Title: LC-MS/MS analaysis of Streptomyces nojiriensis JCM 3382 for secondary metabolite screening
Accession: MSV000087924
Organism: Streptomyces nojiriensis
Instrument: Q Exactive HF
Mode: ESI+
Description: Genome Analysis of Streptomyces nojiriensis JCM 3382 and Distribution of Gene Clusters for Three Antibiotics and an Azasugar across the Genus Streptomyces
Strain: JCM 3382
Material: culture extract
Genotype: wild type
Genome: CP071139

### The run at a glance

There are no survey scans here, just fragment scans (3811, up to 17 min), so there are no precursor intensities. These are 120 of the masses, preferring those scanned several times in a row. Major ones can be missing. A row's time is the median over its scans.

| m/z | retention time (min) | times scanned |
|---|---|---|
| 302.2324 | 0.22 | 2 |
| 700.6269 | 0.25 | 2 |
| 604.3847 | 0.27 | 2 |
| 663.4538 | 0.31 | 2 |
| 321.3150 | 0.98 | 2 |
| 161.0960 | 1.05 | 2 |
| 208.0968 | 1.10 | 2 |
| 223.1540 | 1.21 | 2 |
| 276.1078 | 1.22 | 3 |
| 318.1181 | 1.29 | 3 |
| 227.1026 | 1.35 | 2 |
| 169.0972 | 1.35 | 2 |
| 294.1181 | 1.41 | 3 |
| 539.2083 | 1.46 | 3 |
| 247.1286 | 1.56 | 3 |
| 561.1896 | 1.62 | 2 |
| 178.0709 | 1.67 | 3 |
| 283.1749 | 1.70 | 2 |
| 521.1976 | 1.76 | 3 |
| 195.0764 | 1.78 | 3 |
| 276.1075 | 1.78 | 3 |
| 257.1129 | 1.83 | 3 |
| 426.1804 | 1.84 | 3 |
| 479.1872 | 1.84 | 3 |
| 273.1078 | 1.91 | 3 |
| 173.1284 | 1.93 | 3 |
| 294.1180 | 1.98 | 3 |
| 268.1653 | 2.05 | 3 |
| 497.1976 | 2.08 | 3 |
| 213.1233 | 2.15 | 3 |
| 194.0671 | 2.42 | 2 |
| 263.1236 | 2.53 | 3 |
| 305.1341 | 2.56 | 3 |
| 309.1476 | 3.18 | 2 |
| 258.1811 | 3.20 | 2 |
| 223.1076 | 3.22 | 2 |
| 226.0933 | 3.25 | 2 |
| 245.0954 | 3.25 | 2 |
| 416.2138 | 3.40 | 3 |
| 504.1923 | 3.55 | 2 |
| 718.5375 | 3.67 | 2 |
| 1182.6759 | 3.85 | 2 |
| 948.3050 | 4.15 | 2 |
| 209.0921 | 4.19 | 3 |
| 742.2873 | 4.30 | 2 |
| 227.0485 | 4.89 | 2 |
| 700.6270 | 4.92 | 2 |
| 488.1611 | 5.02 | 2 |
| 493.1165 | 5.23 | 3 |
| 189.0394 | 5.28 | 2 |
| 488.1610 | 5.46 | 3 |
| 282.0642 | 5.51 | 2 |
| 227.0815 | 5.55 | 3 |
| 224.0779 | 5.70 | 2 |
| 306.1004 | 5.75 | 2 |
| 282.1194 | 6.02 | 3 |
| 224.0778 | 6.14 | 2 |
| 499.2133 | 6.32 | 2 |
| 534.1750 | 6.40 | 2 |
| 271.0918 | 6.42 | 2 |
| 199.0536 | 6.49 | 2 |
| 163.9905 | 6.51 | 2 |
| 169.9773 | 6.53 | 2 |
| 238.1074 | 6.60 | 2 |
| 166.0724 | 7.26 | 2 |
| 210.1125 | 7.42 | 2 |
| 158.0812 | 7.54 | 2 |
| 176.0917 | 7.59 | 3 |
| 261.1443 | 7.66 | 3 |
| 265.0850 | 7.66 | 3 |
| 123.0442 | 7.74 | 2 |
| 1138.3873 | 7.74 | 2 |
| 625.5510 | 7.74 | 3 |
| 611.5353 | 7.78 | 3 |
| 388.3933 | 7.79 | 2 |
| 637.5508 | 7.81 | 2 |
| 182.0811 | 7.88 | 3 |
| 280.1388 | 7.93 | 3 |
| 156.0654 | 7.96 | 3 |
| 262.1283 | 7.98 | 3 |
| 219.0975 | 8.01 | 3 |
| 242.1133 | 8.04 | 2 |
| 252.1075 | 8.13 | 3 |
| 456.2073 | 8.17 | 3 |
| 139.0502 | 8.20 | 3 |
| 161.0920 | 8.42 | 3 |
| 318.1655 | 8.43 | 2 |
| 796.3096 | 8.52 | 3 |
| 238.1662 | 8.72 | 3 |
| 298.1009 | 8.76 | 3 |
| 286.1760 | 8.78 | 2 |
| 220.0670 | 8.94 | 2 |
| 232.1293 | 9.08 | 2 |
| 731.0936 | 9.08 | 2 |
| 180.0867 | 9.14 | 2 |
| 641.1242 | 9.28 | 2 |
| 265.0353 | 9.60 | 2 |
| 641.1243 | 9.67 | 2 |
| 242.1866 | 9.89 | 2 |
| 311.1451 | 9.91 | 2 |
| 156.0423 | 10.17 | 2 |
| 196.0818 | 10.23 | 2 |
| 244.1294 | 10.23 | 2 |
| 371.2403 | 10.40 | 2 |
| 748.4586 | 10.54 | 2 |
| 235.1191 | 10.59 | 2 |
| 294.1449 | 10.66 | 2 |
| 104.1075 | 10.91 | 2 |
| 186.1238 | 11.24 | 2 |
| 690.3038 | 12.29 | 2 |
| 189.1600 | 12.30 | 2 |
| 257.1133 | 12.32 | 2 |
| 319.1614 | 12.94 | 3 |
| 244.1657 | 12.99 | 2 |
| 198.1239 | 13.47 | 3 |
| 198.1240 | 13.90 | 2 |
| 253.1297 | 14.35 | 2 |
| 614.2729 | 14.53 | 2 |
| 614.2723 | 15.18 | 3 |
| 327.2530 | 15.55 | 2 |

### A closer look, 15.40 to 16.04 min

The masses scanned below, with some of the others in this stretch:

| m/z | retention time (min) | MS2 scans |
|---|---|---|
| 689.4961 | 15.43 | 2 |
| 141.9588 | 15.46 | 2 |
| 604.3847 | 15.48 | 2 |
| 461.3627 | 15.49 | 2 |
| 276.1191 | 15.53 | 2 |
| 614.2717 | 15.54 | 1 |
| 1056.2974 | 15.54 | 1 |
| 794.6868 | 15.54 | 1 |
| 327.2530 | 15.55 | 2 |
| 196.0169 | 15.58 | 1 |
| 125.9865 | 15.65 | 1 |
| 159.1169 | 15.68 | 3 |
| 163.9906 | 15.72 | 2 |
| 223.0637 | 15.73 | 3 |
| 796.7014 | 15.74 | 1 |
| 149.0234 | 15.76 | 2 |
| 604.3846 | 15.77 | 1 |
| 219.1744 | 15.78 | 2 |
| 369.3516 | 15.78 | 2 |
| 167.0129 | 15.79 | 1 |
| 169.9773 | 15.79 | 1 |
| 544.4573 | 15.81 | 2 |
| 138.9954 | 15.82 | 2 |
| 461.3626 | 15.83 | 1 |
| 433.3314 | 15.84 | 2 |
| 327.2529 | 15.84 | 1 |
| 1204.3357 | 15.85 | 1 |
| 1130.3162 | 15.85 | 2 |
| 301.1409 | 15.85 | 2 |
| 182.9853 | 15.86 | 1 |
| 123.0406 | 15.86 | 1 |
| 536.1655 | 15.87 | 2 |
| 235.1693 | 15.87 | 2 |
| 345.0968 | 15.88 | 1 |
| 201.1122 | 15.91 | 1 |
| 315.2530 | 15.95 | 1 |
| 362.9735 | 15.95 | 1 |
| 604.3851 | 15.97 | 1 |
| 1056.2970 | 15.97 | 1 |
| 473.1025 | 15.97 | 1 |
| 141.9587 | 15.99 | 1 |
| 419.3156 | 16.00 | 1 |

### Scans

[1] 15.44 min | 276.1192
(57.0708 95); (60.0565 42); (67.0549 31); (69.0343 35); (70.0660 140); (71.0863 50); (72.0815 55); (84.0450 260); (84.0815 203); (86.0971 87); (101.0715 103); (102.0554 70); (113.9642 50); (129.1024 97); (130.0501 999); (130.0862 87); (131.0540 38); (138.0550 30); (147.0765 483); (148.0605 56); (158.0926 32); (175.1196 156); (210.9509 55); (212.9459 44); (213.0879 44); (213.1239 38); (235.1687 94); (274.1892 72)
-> Ion formula C10H18N3O6+; adduct and structure open. This scan alone may not settle the call. Confidence 0.96.
Peak formulas, by exact mass: m/z 213.0879 C9H13N2O4+ | m/z 148.0605 C5H10NO4+ | m/z 147.0765 C5H11N2O3+ | m/z 130.0862 C6H12NO2+ | m/z 130.0501 C5H8NO3+ | m/z 129.1024 C6H13N2O+ | m/z 102.0554 C4H8NO2+ | m/z 101.0715 C4H9N2O+ | m/z 86.0971 C5H12N+ | m/z 84.0815 C5H10N+ | m/z 84.0450 C4H6NO+ | m/z 72.0815 C4H10N+ | m/z 71.0863 C5H11+ | m/z 70.0660 C4H8N+ | m/z 57.0708 C4H9+

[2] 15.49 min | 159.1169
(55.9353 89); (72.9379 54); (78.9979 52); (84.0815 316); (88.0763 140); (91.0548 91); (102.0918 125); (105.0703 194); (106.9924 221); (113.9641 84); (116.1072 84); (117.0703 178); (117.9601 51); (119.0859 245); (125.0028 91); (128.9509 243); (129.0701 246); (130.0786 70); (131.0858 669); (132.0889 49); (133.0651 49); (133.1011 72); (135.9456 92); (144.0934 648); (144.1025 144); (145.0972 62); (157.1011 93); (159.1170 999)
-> Losses from the precursor: C2H4 to 131.0858, C3H6 to 117.0703, C5H8 to 91.0548. Low-mass fragments fit 131.0858 C10H11+, 129.0701 C10H9+, 119.0859 C9H11+, 117.0703 C9H9+, 105.0703 C8H9+, 91.0548 C7H7+.

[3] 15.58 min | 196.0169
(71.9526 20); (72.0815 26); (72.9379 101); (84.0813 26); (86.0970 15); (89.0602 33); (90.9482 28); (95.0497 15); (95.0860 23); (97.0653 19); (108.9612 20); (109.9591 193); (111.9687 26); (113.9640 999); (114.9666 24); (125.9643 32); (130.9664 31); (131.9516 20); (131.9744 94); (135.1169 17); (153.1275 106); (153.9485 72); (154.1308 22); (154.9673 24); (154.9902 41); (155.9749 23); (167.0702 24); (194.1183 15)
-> Likely inorganic or metal-containing ion. Confidence 0.80.

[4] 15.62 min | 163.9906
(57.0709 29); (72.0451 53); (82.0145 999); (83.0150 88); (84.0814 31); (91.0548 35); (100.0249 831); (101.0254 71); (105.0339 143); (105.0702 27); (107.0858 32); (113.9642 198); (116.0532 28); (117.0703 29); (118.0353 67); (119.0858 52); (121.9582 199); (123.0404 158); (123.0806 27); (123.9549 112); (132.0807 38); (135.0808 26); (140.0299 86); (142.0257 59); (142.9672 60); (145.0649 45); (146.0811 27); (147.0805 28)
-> Not annotated.

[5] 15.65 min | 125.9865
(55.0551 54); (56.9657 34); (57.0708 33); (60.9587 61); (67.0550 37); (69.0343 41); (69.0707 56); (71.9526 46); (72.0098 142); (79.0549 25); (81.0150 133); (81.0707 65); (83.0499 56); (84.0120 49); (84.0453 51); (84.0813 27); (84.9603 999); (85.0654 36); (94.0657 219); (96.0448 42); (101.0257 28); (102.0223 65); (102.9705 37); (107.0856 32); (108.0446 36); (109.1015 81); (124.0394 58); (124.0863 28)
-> No confident match or formula.

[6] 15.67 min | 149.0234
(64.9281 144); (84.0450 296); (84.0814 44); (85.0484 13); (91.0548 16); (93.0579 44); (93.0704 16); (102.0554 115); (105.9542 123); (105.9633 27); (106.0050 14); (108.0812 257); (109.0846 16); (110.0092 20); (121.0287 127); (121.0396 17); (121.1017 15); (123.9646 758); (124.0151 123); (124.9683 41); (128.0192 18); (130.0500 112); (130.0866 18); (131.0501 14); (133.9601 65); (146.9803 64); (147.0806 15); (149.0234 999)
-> Best ion formula, uncertain: C8H5O3+. This spectrum alone may not be enough to confirm it. Some main peaks are unassigned, so the spectrum may be mixed.

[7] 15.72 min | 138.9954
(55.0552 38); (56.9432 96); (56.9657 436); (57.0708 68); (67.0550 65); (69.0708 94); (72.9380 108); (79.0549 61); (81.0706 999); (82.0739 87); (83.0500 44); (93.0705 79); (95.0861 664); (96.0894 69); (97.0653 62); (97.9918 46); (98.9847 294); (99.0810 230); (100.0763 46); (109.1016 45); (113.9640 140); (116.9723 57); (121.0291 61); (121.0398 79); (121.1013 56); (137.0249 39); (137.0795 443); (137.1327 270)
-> Unknown.

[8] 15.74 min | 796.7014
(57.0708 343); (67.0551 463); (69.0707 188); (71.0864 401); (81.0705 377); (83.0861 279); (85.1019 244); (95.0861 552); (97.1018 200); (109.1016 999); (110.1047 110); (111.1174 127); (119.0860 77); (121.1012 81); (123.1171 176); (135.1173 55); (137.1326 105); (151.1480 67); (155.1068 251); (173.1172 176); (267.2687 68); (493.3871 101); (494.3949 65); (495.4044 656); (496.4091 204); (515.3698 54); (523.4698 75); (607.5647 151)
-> Low-mass fragments fit 155.1068 C9H15O2+, 137.1326 C10H17+, 135.1173 C10H15+, 123.1171 C9H15+, 121.1012 C9H13+, 119.0860 C9H11+, 111.1174 C8H15+, 109.1016 C8H13+, 97.1018 C7H13+, 95.0861 C7H11+, 85.1019 C6H13+, 83.0861 C6H11+, 81.0705 C6H9+.

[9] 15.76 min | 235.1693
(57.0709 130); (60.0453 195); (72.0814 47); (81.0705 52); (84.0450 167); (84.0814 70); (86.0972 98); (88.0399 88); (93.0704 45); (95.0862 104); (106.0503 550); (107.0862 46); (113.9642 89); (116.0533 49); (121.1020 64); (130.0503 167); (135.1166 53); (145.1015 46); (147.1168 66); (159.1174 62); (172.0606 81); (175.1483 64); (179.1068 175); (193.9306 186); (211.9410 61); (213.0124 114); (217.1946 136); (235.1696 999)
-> Losses from the precursor: C4H8 to 179.1068, C2H4O2 to 175.1483. Low-mass fragments fit 159.1174 C12H15+, 145.1015 C11H13+, 121.1020 C9H13+, 107.0862 C8H11+, 95.0862 C7H11+, 93.0704 C7H9+, 84.0814 C5H10N+, 81.0705 C6H9+, 72.0814 C4H10N+.

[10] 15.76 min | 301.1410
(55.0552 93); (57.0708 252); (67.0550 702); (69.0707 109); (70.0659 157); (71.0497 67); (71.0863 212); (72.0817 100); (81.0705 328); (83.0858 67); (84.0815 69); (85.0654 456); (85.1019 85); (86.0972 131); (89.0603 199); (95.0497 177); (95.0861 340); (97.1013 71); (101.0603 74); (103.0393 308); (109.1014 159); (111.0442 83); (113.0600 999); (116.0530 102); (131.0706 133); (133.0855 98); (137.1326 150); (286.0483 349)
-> Low-mass fragments fit 137.1326 C10H17+, 131.0706 C6H11O3+, 113.0600 C6H9O2+, 111.0442 C6H7O2+, 109.1014 C8H13+, 103.0393 C4H7O3+, 101.0603 C5H9O2+, 97.1013 C7H13+, 95.0861 C7H11+, 95.0497 C6H7O+, 89.0603 C4H9O2+, 86.0972 C5H12N+, 85.1019 C6H13+, 85.0654 C5H9O+, 84.0815 C5H10N+, 83.0858 C6H11+, 81.0705 C6H9+, 71.0497 C4H7O+.

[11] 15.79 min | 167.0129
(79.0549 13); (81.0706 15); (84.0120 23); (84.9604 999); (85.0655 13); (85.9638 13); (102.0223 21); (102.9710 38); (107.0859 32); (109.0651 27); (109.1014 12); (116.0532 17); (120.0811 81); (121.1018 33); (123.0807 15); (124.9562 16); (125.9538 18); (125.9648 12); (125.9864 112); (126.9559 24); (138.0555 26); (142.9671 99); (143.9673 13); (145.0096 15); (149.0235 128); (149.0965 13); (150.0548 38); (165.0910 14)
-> Unassigned.

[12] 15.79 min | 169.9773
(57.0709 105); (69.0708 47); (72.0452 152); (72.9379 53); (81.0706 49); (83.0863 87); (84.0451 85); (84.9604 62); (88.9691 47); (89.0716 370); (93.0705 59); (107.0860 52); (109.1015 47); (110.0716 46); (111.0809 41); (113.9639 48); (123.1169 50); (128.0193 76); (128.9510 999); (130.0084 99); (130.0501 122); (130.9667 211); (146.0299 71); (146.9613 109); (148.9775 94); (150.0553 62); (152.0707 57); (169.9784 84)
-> Probably not a sample metabolite as such: iron adduct ion, FeC4H6N2O2+. Confidence 0.97.

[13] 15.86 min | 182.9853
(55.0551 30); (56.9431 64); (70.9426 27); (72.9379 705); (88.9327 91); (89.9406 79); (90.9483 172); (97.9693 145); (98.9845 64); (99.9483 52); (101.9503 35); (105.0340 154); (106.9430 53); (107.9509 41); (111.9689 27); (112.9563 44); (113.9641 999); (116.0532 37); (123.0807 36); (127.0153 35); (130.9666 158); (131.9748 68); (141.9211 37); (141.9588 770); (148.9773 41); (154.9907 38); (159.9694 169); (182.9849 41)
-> Likely inorganic or metal-containing ion. Confidence 0.80.

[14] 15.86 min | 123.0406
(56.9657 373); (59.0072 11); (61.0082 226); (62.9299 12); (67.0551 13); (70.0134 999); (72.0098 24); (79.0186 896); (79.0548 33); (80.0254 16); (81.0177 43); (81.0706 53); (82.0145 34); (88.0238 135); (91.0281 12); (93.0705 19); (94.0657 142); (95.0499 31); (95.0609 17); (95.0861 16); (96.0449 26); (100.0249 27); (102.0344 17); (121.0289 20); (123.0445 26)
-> Probably not a sample metabolite as such: magnesium adduct ion, MgC4H7N2O+. Confidence 0.75.

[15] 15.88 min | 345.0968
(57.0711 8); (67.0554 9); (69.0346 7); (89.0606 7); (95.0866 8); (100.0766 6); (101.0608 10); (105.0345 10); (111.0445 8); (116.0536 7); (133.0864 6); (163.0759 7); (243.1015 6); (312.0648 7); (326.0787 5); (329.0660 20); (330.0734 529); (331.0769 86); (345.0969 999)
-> Ion formula C18H17O7+; adduct and structure open.

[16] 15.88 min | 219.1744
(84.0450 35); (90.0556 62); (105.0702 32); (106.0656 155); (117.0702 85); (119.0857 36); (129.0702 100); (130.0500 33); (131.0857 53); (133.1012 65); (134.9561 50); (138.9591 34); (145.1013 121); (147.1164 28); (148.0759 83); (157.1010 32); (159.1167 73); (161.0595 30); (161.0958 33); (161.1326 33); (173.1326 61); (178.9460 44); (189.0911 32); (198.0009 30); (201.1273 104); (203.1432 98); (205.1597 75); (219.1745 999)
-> Ion formula C15H23O+; adduct and structure open.

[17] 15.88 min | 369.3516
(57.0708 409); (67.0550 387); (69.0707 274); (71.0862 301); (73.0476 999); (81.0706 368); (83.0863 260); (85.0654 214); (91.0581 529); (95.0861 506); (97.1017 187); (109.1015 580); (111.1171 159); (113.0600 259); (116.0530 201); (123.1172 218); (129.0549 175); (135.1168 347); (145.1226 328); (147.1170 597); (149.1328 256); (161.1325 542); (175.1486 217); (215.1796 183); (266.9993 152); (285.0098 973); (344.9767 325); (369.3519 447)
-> Ion formula C27H45+; adduct and structure open. Confidence 0.99.
Peak formulas, by exact mass: m/z 369.3519 C27H45+ precursor | m/z 215.1796 C16H23+ | m/z 175.1486 C13H19+ | m/z 161.1325 C12H17+ | m/z 149.1328 C11H17+ | m/z 147.1170 C11H15+ | m/z 135.1168 C10H15+ | m/z 123.1172 C9H15+ | m/z 111.1171 C8H15+ | m/z 109.1015 C8H13+ | m/z 97.1017 C7H13+ | m/z 95.0861 C7H11+ | m/z 83.0863 C6H11+ | m/z 81.0706 C6H9+ | m/z 71.0862 C5H11+ | m/z 69.0707 C5H9+ | m/z 67.0550 C5H7+ | m/z 57.0708 C4H9+

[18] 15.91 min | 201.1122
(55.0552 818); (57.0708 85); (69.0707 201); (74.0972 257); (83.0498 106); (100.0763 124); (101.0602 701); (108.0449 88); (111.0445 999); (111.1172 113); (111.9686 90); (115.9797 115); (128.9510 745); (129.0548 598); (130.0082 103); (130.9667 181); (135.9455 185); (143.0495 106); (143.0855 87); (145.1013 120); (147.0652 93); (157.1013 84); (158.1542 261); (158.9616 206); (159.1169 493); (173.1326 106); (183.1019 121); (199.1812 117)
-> Best ion formula, uncertain: C10H17O4+. Confidence 0.76.
Peak formulas, by exact mass: m/z 183.1019 C10H15O3+ | m/z 147.0652 C6H11O4+ | m/z 129.0548 C6H9O3+ | m/z 111.1172 C8H15+ | m/z 111.0445 C6H7O2+ | m/z 101.0602 C5H9O2+ | m/z 83.0498 C5H7O+ | m/z 69.0707 C5H9+ | m/z 57.0708 C4H9+ | m/z 55.0552 C4H7+

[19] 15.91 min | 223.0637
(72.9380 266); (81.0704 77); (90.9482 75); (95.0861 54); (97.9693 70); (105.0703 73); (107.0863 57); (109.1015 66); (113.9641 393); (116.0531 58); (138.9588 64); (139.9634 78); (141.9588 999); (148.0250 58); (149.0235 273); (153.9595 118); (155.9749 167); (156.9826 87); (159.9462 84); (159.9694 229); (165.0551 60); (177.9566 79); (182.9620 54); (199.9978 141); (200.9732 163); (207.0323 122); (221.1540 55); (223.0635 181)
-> Low-mass fragments fit 107.0863 C8H11+, 105.0703 C8H9+, 95.0861 C7H11+, 81.0704 C6H9+.

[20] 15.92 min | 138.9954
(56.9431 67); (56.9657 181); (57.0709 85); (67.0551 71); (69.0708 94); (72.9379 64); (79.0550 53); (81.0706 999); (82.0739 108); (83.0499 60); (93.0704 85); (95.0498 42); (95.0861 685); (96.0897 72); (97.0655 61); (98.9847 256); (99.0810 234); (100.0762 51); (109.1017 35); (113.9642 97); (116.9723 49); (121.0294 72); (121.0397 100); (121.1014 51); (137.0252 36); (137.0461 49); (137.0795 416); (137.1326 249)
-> Unknown.

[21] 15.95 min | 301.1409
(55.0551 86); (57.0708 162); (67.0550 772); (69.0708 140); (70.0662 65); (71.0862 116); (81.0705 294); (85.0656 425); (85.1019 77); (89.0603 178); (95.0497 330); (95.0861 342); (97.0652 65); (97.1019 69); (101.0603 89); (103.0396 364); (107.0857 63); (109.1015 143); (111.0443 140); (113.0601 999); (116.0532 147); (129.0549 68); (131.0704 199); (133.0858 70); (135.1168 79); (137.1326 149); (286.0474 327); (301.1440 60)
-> Best ion formula, uncertain: C16H22NaO4+. This spectrum alone may not be enough to confirm it. Confidence 0.67.
Peak formulas, by exact mass: m/z 301.1440 C16H22NaO4+ precursor | m/z 137.1326 C10H17+ | m/z 135.1168 C10H15+ | m/z 131.0704 C6H11O3+ | m/z 129.0549 C6H9O3+ | m/z 113.0601 C6H9O2+ | m/z 111.0443 C6H7O2+ | m/z 109.1015 C8H13+ | m/z 107.0857 C8H11+ | m/z 103.0396 C4H7O3+ | m/z 101.0603 C5H9O2+ | m/z 97.1019 C7H13+ | m/z 97.0652 C6H9O+ | m/z 95.0861 C7H11+ | m/z 95.0497 C6H7O+ | m/z 85.1019 C6H13+ | m/z 85.0656 C5H9O+ | m/z 81.0705 C6H9+ | m/z 71.0862 C5H11+ | m/z 69.0708 C5H9+ | m/z 67.0550 C5H7+ | m/z 57.0708 C4H9+ | m/z 55.0551 C4H7+

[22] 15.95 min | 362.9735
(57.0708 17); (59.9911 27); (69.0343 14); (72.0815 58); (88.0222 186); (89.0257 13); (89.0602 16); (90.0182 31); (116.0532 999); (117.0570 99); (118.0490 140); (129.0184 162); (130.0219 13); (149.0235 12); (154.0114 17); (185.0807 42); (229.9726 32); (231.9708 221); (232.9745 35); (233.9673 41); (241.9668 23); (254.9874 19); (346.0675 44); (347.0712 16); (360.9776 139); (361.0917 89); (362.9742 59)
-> Low-mass fragments fit 129.0184 C5H5O4+, 72.0815 C4H10N+.

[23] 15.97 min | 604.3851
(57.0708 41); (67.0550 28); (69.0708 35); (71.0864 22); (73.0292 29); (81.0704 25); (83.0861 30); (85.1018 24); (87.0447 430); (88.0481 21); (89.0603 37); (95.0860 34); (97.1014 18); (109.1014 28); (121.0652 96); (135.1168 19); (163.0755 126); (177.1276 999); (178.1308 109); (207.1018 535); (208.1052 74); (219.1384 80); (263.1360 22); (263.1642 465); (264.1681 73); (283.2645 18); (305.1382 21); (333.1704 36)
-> [M+NH4]+ of C34H50O8; best candidate, uncertain: Cc1cc(CCC(=O)OCCOCCOCCOC(=O)CCc2cc(C)c(O)c(C(C)(C)C)c2)cc(C(C)(C)C)c1O. Confidence 0.59.
Peak formulas, by exact mass: m/z 263.1642 C16H23O3+ | m/z 219.1384 C14H19O2+ | m/z 207.1018 C12H15O3+ | m/z 177.1276 C12H17O+ | m/z 163.0755 C10H11O2+ | m/z 121.0652 C8H9O+ | m/z 87.0447 C4H7O2+ | m/z 57.0708 C4H9+
Structure candidates for C34H50O8 [M+NH4]+, most likely first: Cc1cc(CCC(=O)OCCOCCOCCOC(=O)CCc2cc(C)c(O)c(C(C)(C)C)c2)cc(C(C)(C)C)c1O (0.59) | other (0.41)

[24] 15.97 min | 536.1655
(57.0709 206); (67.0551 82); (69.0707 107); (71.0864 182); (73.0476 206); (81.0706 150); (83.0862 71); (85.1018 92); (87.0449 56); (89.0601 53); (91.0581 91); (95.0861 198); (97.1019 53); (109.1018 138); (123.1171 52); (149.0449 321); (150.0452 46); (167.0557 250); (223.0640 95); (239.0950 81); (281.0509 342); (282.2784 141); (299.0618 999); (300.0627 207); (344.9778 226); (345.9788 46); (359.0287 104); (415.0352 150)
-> Low-mass fragments fit 149.0449 C5H9O5+, 123.1171 C9H15+, 109.1018 C8H13+, 97.1019 C7H13+, 95.0861 C7H11+, 89.0601 C4H9O2+, 85.1018 C6H13+, 83.0862 C6H11+.

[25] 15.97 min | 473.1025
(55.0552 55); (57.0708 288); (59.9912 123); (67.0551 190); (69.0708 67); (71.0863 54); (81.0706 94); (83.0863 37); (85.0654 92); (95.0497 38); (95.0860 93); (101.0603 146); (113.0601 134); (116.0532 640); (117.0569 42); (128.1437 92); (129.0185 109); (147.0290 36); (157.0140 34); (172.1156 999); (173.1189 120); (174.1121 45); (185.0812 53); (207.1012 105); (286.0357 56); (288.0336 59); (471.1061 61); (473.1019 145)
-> Low-mass fragments fit 129.0185 C5H5O4+, 128.1437 C8H18N+, 113.0601 C6H9O2+, 101.0603 C5H9O2+, 95.0860 C7H11+, 85.0654 C5H9O+, 81.0706 C6H9+.

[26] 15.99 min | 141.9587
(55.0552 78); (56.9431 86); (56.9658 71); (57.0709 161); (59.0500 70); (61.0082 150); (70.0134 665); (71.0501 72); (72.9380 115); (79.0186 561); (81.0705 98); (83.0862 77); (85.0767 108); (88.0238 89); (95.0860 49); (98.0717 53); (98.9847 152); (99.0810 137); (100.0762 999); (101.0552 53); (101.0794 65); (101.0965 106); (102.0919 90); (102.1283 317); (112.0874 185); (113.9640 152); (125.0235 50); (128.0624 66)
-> Losses from the precursor: CO to 113.9640.

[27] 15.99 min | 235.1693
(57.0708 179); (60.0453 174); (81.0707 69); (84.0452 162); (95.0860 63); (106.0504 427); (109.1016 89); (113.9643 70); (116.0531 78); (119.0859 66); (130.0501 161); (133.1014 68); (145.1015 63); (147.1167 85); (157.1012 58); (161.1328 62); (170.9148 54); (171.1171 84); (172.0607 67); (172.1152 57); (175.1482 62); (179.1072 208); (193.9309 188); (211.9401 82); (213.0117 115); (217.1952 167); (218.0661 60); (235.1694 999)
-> Losses from the precursor: C4H8 to 179.1072, C2H4O2 to 175.1482. Low-mass fragments fit 161.1328 C12H17+, 145.1015 C11H13+, 133.1014 C10H13+, 119.0859 C9H11+, 109.1016 C8H13+, 95.0860 C7H11+.

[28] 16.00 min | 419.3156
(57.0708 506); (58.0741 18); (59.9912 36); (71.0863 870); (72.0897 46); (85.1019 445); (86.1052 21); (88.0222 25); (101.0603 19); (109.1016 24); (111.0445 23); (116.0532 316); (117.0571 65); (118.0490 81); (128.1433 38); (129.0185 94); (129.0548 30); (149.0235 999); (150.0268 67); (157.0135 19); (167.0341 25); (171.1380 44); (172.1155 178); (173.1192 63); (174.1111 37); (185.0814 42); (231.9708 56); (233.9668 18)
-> Ion C26H43O4+, likely [M+H]+ of C26H42O4; structure open. Confidence 0.95. Class: Benzene and substituted derivatives.
Peak formulas, by exact mass: m/z 185.0814 C9H13O4+ | m/z 171.1380 C10H19O2+ | m/z 149.0235 C8H5O3+ | m/z 129.0185 C5H5O4+ | m/z 85.1019 C6H13+ | m/z 71.0863 C5H11+ | m/z 57.0708 C4H9+

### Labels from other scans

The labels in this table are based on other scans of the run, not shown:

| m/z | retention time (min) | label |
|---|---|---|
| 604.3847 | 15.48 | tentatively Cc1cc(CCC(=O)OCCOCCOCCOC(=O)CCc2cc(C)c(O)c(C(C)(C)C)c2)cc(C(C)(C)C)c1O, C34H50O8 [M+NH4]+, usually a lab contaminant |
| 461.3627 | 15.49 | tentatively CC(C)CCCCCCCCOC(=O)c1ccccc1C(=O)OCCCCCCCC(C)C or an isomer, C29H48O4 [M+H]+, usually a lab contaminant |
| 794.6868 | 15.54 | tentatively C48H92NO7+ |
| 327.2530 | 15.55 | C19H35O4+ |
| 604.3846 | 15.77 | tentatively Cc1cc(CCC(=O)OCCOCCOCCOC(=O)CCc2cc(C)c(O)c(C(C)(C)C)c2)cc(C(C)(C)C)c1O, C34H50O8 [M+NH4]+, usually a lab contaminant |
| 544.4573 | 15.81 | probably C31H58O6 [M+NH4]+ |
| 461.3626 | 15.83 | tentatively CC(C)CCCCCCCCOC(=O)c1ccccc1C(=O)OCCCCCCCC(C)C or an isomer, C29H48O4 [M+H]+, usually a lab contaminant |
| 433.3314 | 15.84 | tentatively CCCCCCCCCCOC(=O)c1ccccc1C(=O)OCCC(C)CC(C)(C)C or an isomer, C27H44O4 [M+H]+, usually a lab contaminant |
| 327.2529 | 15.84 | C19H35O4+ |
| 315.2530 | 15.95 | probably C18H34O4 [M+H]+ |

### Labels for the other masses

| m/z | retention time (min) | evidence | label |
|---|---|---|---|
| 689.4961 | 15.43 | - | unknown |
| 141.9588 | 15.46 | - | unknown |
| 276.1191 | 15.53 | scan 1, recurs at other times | probably C10H18N3O6+ (perhaps background, or a peak's tail) |
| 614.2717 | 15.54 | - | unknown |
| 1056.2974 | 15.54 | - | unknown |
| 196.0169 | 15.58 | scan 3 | probably an inorganic or metal-containing ion |
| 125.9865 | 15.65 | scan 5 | unknown |
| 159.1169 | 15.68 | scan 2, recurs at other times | unknown (perhaps background, or a peak's tail) |
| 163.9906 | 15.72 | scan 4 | unknown |
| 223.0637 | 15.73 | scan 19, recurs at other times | unknown (perhaps background, or a peak's tail) |
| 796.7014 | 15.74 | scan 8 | unknown |
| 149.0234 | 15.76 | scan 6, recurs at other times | tentatively C8H5O3+ (the spectrum may be mixed) (perhaps background, or a peak's tail) |
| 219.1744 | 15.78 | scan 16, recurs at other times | probably C15H23O+ (perhaps background, or a peak's tail) |
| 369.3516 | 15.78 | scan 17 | C27H45+ |
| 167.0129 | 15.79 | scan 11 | unknown |
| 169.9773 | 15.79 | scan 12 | probably an iron adduct ion |
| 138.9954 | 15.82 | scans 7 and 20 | unknown |
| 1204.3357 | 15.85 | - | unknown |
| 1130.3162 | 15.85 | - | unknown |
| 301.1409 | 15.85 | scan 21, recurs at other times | tentatively C16H22NaO4+ (perhaps background, or a peak's tail) |
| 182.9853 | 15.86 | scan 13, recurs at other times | probably an inorganic or metal-containing ion (perhaps background, or a peak's tail) |
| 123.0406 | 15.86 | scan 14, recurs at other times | probably a magnesium adduct ion (perhaps background, or a peak's tail) |
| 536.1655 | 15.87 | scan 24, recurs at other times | unknown (perhaps background, or a peak's tail) |
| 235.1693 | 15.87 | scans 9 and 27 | unknown |
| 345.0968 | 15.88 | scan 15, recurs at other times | probably C18H17O7+ (perhaps background, or a peak's tail) |
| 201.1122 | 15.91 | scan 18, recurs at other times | tentatively C10H17O4+ (perhaps background, or a peak's tail) |
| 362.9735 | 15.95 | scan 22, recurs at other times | unknown (perhaps background, or a peak's tail) |
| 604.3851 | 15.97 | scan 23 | tentatively Cc1cc(CCC(=O)OCCOCCOCCOC(=O)CCc2cc(C)c(O)c(C(C)(C)C)c2)cc(C(C)(C)C)c1O, C34H50O8 [M+NH4]+, usually a lab contaminant |
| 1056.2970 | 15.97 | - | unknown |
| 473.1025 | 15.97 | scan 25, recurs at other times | unknown (perhaps background, or a peak's tail) |
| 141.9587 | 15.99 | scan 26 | unknown |
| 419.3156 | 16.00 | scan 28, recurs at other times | probably C26H42O4 [M+H]+ (perhaps background, or a peak's tail) |